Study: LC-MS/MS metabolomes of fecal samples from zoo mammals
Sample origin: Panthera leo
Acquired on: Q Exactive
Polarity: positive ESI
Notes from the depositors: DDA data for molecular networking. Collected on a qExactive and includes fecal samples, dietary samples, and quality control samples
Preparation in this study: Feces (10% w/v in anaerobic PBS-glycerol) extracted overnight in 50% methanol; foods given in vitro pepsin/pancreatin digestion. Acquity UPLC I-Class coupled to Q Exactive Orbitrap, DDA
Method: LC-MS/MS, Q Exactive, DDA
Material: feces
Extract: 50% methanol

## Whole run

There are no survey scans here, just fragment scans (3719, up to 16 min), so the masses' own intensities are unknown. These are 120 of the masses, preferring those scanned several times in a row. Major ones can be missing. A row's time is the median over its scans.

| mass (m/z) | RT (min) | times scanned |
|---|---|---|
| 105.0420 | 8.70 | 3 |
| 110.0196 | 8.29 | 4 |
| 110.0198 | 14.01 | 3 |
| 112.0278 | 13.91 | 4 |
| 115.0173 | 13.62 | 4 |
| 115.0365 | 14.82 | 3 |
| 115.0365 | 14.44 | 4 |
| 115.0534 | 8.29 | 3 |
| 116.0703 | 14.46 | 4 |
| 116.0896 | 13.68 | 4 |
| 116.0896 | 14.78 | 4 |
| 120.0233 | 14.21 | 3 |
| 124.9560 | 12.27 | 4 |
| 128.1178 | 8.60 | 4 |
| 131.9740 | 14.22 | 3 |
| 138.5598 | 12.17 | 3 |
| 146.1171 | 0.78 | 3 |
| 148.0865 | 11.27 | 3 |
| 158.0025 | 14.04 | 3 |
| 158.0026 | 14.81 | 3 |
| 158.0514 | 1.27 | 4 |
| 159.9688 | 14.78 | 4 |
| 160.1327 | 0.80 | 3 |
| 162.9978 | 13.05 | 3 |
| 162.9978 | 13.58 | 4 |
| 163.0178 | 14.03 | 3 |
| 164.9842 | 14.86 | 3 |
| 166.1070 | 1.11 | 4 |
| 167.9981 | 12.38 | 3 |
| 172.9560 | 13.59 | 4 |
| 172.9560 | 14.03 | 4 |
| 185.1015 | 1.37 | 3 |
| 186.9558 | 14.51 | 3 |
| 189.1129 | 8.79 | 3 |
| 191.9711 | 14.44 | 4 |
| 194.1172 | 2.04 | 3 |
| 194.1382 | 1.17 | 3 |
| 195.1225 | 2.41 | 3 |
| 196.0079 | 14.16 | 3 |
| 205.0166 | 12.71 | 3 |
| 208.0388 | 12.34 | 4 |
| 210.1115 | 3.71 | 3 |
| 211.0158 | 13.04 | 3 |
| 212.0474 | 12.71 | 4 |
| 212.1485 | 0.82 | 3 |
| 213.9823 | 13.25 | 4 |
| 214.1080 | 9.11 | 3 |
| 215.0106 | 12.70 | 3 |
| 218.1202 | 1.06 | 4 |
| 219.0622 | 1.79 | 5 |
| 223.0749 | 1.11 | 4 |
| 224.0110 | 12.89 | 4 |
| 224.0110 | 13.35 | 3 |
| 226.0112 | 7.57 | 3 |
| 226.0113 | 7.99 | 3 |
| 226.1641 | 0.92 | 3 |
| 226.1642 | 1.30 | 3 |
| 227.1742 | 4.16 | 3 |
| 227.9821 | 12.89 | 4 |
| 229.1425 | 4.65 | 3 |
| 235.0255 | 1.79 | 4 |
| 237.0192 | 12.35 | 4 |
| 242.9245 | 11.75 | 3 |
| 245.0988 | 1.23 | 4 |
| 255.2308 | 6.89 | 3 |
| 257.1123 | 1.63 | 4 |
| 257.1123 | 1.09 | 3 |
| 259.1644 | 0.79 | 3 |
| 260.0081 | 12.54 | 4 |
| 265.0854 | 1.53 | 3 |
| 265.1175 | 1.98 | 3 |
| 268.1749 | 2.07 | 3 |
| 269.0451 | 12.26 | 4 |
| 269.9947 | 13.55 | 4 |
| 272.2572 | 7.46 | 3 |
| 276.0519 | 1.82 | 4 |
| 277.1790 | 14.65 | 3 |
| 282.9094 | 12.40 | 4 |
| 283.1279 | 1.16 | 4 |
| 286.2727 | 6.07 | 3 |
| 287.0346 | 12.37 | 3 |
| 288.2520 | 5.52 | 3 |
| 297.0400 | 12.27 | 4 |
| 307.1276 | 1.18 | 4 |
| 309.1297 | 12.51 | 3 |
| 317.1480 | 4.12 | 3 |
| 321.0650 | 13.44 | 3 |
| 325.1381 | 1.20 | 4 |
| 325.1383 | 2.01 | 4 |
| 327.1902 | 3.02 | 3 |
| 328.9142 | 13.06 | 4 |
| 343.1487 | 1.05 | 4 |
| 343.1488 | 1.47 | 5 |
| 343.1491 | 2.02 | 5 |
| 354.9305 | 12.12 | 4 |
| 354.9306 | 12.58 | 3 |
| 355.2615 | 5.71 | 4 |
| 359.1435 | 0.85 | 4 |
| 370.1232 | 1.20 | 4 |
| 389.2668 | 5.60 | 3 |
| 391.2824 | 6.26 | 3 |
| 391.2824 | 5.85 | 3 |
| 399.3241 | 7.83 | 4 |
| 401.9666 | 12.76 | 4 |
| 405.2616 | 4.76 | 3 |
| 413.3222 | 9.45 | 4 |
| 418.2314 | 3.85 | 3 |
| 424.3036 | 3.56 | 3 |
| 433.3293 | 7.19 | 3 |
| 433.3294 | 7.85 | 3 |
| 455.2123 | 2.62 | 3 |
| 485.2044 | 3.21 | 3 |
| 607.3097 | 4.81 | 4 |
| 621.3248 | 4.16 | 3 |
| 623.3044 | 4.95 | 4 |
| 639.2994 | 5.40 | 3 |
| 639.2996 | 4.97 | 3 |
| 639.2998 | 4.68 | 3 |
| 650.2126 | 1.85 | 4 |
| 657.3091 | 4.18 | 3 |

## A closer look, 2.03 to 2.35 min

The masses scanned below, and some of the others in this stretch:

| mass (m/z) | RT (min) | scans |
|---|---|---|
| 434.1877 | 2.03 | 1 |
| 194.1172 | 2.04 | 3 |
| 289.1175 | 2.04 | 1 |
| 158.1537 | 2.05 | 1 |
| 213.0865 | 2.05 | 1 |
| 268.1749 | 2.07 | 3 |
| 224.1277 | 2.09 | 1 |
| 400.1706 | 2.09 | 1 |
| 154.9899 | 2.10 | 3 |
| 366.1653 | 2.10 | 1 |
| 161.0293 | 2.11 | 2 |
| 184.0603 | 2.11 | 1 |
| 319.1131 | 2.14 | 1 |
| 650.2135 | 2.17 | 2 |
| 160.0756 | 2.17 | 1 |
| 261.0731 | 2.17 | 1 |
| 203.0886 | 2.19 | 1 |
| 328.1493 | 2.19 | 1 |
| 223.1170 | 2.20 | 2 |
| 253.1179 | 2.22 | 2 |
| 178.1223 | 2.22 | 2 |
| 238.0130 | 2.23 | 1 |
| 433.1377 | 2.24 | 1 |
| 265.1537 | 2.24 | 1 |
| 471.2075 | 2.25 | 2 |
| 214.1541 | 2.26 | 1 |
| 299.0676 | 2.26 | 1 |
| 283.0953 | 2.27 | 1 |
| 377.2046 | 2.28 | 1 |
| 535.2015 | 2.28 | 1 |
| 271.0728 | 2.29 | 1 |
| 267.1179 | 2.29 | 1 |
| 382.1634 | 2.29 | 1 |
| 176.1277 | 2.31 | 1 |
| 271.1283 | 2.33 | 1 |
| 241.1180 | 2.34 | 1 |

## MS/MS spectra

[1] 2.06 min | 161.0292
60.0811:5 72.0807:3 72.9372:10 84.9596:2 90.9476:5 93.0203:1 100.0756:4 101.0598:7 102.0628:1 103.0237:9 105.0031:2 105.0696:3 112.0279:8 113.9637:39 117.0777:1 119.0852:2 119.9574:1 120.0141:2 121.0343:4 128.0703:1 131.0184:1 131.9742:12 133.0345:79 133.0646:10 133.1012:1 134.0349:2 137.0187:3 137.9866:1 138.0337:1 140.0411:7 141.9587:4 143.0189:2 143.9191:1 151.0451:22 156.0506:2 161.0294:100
Precursor loses CO to 133.0345.

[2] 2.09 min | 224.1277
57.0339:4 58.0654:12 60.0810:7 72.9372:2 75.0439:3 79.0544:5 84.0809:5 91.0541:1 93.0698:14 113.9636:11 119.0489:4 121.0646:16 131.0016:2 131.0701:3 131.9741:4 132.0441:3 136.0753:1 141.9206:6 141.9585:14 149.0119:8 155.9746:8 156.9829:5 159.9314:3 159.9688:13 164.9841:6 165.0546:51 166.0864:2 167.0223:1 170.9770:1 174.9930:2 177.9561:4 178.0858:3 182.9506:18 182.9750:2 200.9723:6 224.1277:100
Ion formula probably C12H18NO3+. A better scan would help confirm this. Estimated probability 0.61.
Fragment ions:
  224.1277: C12H18NO3+ precursor
  178.0858: C10H12NO2+ loss of C2H6O
  165.0546: C9H9O3+ loss of C3H9N
  131.0701: C6H11O3+ loss of C6H7N
  121.0646: C8H9O+
  119.0489: C8H7O+
  93.0698: C7H9+
  84.0809: C5H10N+
  79.0544: C6H7+
  75.0439: C3H7O2+
  60.0810: C3H10N+
  58.0654: C3H8N+
  57.0339: C3H5O+

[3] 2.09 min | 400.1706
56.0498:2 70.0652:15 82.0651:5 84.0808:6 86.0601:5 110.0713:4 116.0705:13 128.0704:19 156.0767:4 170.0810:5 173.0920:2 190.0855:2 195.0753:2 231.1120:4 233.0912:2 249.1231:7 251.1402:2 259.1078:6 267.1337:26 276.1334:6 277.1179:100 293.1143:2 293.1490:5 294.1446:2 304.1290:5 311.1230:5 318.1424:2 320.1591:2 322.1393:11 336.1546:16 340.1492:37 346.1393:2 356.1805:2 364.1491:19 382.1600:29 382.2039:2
Low-mass fragments fit 170.0810 C8H12NO3+, 128.0704 C6H10NO2+, 116.0705 C5H10NO2+, 84.0808 C5H10N+, 70.0652 C4H8N+. Candidate ion formulas, none certain: C17H26N3O8+, score 0.26.

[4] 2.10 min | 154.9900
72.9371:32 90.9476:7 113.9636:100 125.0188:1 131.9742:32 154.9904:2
Reads as inorganic or metal-containing ion. Estimated probability 0.80.

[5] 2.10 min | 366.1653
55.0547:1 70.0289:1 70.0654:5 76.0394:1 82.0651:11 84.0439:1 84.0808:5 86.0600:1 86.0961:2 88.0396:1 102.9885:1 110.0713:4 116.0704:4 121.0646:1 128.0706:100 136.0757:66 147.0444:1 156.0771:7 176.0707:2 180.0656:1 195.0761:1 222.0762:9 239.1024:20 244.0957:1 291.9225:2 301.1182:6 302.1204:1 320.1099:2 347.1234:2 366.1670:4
Low-mass fragments fit 156.0771 C6H10N3O2+, 136.0757 C8H10NO+, 128.0706 C6H10NO2+, 84.0808 C5H10N+, 82.0651 C5H8N+.

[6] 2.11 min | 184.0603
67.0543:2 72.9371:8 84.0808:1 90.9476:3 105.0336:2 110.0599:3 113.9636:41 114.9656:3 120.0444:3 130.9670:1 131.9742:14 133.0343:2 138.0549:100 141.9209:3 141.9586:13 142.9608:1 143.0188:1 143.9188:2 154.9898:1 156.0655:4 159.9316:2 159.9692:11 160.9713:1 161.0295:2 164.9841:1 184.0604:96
Ion formula C8H10NO4+; adduct and structure open. Estimated probability 1.00.
Fragment ions:
  184.0604: C8H10NO4+ precursor
  156.0655: C7H10NO3+ loss of CO
  138.0549: C7H8NO2+ loss of CH2O2
Ranked candidates for C8H9NO4 [M+H]+:
  13% 2-(4-methyl-2,6-dioxo-3H-pyridin-1-yl)acetic acid, CC1=CC(=O)N(CC(=O)O)C(=O)C1
  87% other

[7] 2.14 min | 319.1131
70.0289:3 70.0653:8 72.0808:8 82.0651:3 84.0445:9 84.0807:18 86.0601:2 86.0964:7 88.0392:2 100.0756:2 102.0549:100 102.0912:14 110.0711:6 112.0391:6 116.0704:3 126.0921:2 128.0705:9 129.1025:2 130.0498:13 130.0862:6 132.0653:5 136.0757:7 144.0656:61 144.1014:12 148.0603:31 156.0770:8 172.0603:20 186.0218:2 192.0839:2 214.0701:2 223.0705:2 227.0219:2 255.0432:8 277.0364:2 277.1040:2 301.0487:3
C12H19N2O8+; most likely C12H18N2O8 as [M+H]+. No structure assigned. Estimated probability 0.93.
Fragment ions:
  172.0603: C7H10NO4+
  148.0603: C5H10NO4+
  144.1014: C7H14NO2+
  144.0656: C6H10NO3+
  136.0757: C8H10NO+
  132.0653: C5H10NO3+
  130.0862: C6H12NO2+
  130.0498: C5H8NO3+
  128.0705: C6H10NO2+
  112.0391: C5H6NO2+
  102.0912: C5H12NO+
  102.0549: C4H8NO2+
  86.0964: C5H12N+
  84.0807: C5H10N+
  84.0445: C4H6NO+
  72.0808: C4H10N+
  70.0653: C4H8N+

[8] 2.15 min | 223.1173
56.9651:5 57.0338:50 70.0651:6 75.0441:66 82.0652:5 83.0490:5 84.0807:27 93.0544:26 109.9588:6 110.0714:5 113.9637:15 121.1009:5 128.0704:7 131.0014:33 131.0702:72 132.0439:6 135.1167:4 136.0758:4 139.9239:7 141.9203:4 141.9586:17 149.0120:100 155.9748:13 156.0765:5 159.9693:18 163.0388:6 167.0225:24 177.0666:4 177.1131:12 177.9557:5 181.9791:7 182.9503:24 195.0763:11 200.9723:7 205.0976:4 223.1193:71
Precursor loses CH2O2 to 177.1131. Low-mass fragments fit 132.0439 C8H6NO+, 131.0702 C6H11O3+, 128.0704 C6H10NO2+, 110.0714 C5H8N3+, 93.0544 C3H9O3+, 84.0807 C5H10N+, 75.0441 C3H7O2+, 70.0651 C4H8N+, 57.0338 C3H5O+.

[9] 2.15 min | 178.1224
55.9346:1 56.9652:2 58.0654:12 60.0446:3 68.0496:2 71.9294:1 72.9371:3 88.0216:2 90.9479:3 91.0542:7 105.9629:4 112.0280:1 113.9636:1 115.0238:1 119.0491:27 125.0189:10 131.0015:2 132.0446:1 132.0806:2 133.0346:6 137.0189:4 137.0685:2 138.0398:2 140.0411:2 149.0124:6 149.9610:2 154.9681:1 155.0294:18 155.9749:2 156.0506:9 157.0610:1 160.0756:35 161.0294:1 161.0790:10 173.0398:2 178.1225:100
Ion formula probably C11H16NO+. A better scan would help confirm this.

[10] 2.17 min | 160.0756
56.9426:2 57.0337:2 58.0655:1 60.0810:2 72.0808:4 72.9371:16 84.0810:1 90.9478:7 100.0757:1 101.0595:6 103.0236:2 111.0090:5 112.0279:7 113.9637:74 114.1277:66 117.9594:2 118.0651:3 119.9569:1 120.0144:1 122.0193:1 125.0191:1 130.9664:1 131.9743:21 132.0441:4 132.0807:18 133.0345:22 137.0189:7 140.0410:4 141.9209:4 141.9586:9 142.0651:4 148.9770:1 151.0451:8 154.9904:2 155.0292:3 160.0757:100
Ion formula probably C10H10NO+. A better scan would help confirm this. Much of the strong signal is not assigned to this ion.

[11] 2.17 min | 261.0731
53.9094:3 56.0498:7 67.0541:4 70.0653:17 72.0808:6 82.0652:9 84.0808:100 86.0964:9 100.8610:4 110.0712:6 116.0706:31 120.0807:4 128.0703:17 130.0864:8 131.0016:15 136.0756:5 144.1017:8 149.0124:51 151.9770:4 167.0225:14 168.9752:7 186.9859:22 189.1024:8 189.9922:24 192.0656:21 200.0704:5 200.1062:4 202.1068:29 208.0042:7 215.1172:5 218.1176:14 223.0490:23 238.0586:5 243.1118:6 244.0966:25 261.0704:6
Low-mass fragments fit 144.1017 C7H14NO2+, 130.0864 C6H12NO2+, 128.0703 C6H10NO2+, 116.0706 C5H10NO2+, 110.0712 C5H8N3+, 86.0964 C5H12N+, 84.0808 C5H10N+, 82.0652 C5H8N+, 72.0808 C4H10N+, 70.0653 C4H8N+, 56.0498 C3H6N+.

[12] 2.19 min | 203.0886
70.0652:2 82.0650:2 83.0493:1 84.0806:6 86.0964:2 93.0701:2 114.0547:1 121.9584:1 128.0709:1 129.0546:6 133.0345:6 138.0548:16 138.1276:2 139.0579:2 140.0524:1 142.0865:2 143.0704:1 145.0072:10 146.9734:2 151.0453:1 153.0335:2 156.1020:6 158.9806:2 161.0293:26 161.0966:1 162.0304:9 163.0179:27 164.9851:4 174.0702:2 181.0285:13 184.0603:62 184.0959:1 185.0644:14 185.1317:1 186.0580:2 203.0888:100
Ion formula probably C7H16NaO5+. This ion alone may not settle the call. Much of the strong signal is not assigned to this ion.

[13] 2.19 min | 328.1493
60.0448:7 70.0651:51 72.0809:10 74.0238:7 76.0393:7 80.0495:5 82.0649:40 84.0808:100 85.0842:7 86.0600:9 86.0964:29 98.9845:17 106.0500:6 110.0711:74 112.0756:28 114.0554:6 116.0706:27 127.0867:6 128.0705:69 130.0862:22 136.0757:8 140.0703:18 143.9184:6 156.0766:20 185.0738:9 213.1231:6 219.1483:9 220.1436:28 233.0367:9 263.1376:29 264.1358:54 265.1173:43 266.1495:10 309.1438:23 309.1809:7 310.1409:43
Ion formula probably C14H22N3O6+. Estimated probability 0.55.
Fragment ions:
  266.1495: C13H20N3O3+ loss of CH2O3
  265.1173: C13H17N2O4+ loss of CH5NO2
  220.1436: C12H18N3O+
  219.1483: C13H19N2O+
  213.1231: C10H17N2O3+
  156.0766: C6H10N3O2+
  140.0703: C7H10NO2+
  136.0757: C8H10NO+
  130.0862: C6H12NO2+
  128.0705: C6H10NO2+
  127.0867: C6H11N2O+
  116.0706: C5H10NO2+
  114.0554: C5H8NO2+
  112.0756: C6H10NO+
  110.0711: C5H8N3+
  106.0500: C3H8NO3+
  86.0964: C5H12N+
  86.0600: C4H8NO+
  84.0808: C5H10N+
  82.0649: C5H8N+
  80.0495: C5H6N+
  76.0393: C2H6NO2+
  74.0238: C2H4NO2+
  72.0809: C4H10N+
  70.0651: C4H8N+
  60.0448: C2H6NO+

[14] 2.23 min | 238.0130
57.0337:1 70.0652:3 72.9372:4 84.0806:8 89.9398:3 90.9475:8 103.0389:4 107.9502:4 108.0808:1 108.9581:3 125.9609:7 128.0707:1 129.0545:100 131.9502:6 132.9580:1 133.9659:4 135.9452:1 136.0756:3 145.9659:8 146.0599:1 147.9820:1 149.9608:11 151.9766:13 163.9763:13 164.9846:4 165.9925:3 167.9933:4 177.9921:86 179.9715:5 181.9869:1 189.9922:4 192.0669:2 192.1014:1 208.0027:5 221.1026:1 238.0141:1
Reads as inorganic or metal-containing ion. Estimated probability 0.80.

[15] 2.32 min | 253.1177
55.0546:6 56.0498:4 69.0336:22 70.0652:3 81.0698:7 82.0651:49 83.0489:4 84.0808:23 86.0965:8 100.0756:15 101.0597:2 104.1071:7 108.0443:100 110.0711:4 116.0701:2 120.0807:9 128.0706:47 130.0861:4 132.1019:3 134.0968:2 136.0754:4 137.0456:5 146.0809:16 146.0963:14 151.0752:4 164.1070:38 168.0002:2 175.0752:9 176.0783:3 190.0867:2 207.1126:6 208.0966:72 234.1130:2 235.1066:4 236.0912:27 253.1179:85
Ion formula probably C12H17N2O4+. Estimated probability 0.87.
Fragment ions:
  253.1179: C12H17N2O4+ precursor
  236.0912: C12H14NO4+ loss of NH3
  235.1066: C12H15N2O3+ loss of H2O
  208.0966: C11H14NO3+ loss of CH3NO
  207.1126: C11H15N2O2+ loss of CH2O2
  175.0752: C11H11O2+ loss of CH6N2O2
  164.1070: C10H14NO+ loss of C2H3NO3
  146.0963: C10H12N+
  146.0809: C6H12NO3+
  128.0706: C6H10NO2+
  120.0807: C8H10N+
  108.0443: C6H6NO+
  100.0756: C5H10NO+
  86.0965: C5H12N+
  84.0808: C5H10N+
  83.0489: C5H7O+
  82.0651: C5H8N+
  81.0698: C6H9+
  69.0336: C4H5O+
  55.0546: C4H7+

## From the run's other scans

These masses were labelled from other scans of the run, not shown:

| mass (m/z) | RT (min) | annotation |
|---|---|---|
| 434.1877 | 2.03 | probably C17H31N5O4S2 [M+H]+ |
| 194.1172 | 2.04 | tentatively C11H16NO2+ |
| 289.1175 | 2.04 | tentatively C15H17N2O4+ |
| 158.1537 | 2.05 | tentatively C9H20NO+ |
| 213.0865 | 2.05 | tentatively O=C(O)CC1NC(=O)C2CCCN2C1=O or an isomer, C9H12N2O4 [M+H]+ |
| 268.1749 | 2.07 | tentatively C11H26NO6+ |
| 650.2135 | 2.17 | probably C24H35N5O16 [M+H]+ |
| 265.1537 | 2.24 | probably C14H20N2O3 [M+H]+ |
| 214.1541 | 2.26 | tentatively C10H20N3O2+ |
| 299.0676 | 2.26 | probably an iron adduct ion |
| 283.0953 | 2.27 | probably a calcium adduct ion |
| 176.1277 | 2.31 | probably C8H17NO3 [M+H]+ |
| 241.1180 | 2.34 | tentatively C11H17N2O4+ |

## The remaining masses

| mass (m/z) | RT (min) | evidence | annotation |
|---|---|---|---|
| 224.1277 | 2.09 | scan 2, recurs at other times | tentatively C12H18NO3+ (perhaps background, or a peak's tail) |
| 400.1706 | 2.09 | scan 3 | unassigned |
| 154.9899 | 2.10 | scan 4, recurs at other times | probably an inorganic or metal-containing ion (perhaps background, or a peak's tail) |
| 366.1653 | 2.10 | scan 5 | unassigned |
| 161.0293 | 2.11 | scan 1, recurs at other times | unassigned (perhaps background, or a peak's tail) |
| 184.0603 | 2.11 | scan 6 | C8H10NO4+ |
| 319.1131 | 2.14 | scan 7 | probably C12H18N2O8 [M+H]+ |
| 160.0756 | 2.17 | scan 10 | tentatively C10H10NO+ (the spectrum may be mixed) |
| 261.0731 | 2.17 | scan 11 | unassigned |
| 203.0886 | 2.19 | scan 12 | tentatively C7H16NaO5+ (the spectrum may be mixed) |
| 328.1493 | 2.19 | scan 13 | tentatively C14H22N3O6+ |
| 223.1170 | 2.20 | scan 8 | unassigned |
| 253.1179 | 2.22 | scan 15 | tentatively C12H17N2O4+ |
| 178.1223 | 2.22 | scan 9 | tentatively C11H16NO+ |
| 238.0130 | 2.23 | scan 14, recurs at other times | probably an inorganic or metal-containing ion (perhaps background, or a peak's tail) |
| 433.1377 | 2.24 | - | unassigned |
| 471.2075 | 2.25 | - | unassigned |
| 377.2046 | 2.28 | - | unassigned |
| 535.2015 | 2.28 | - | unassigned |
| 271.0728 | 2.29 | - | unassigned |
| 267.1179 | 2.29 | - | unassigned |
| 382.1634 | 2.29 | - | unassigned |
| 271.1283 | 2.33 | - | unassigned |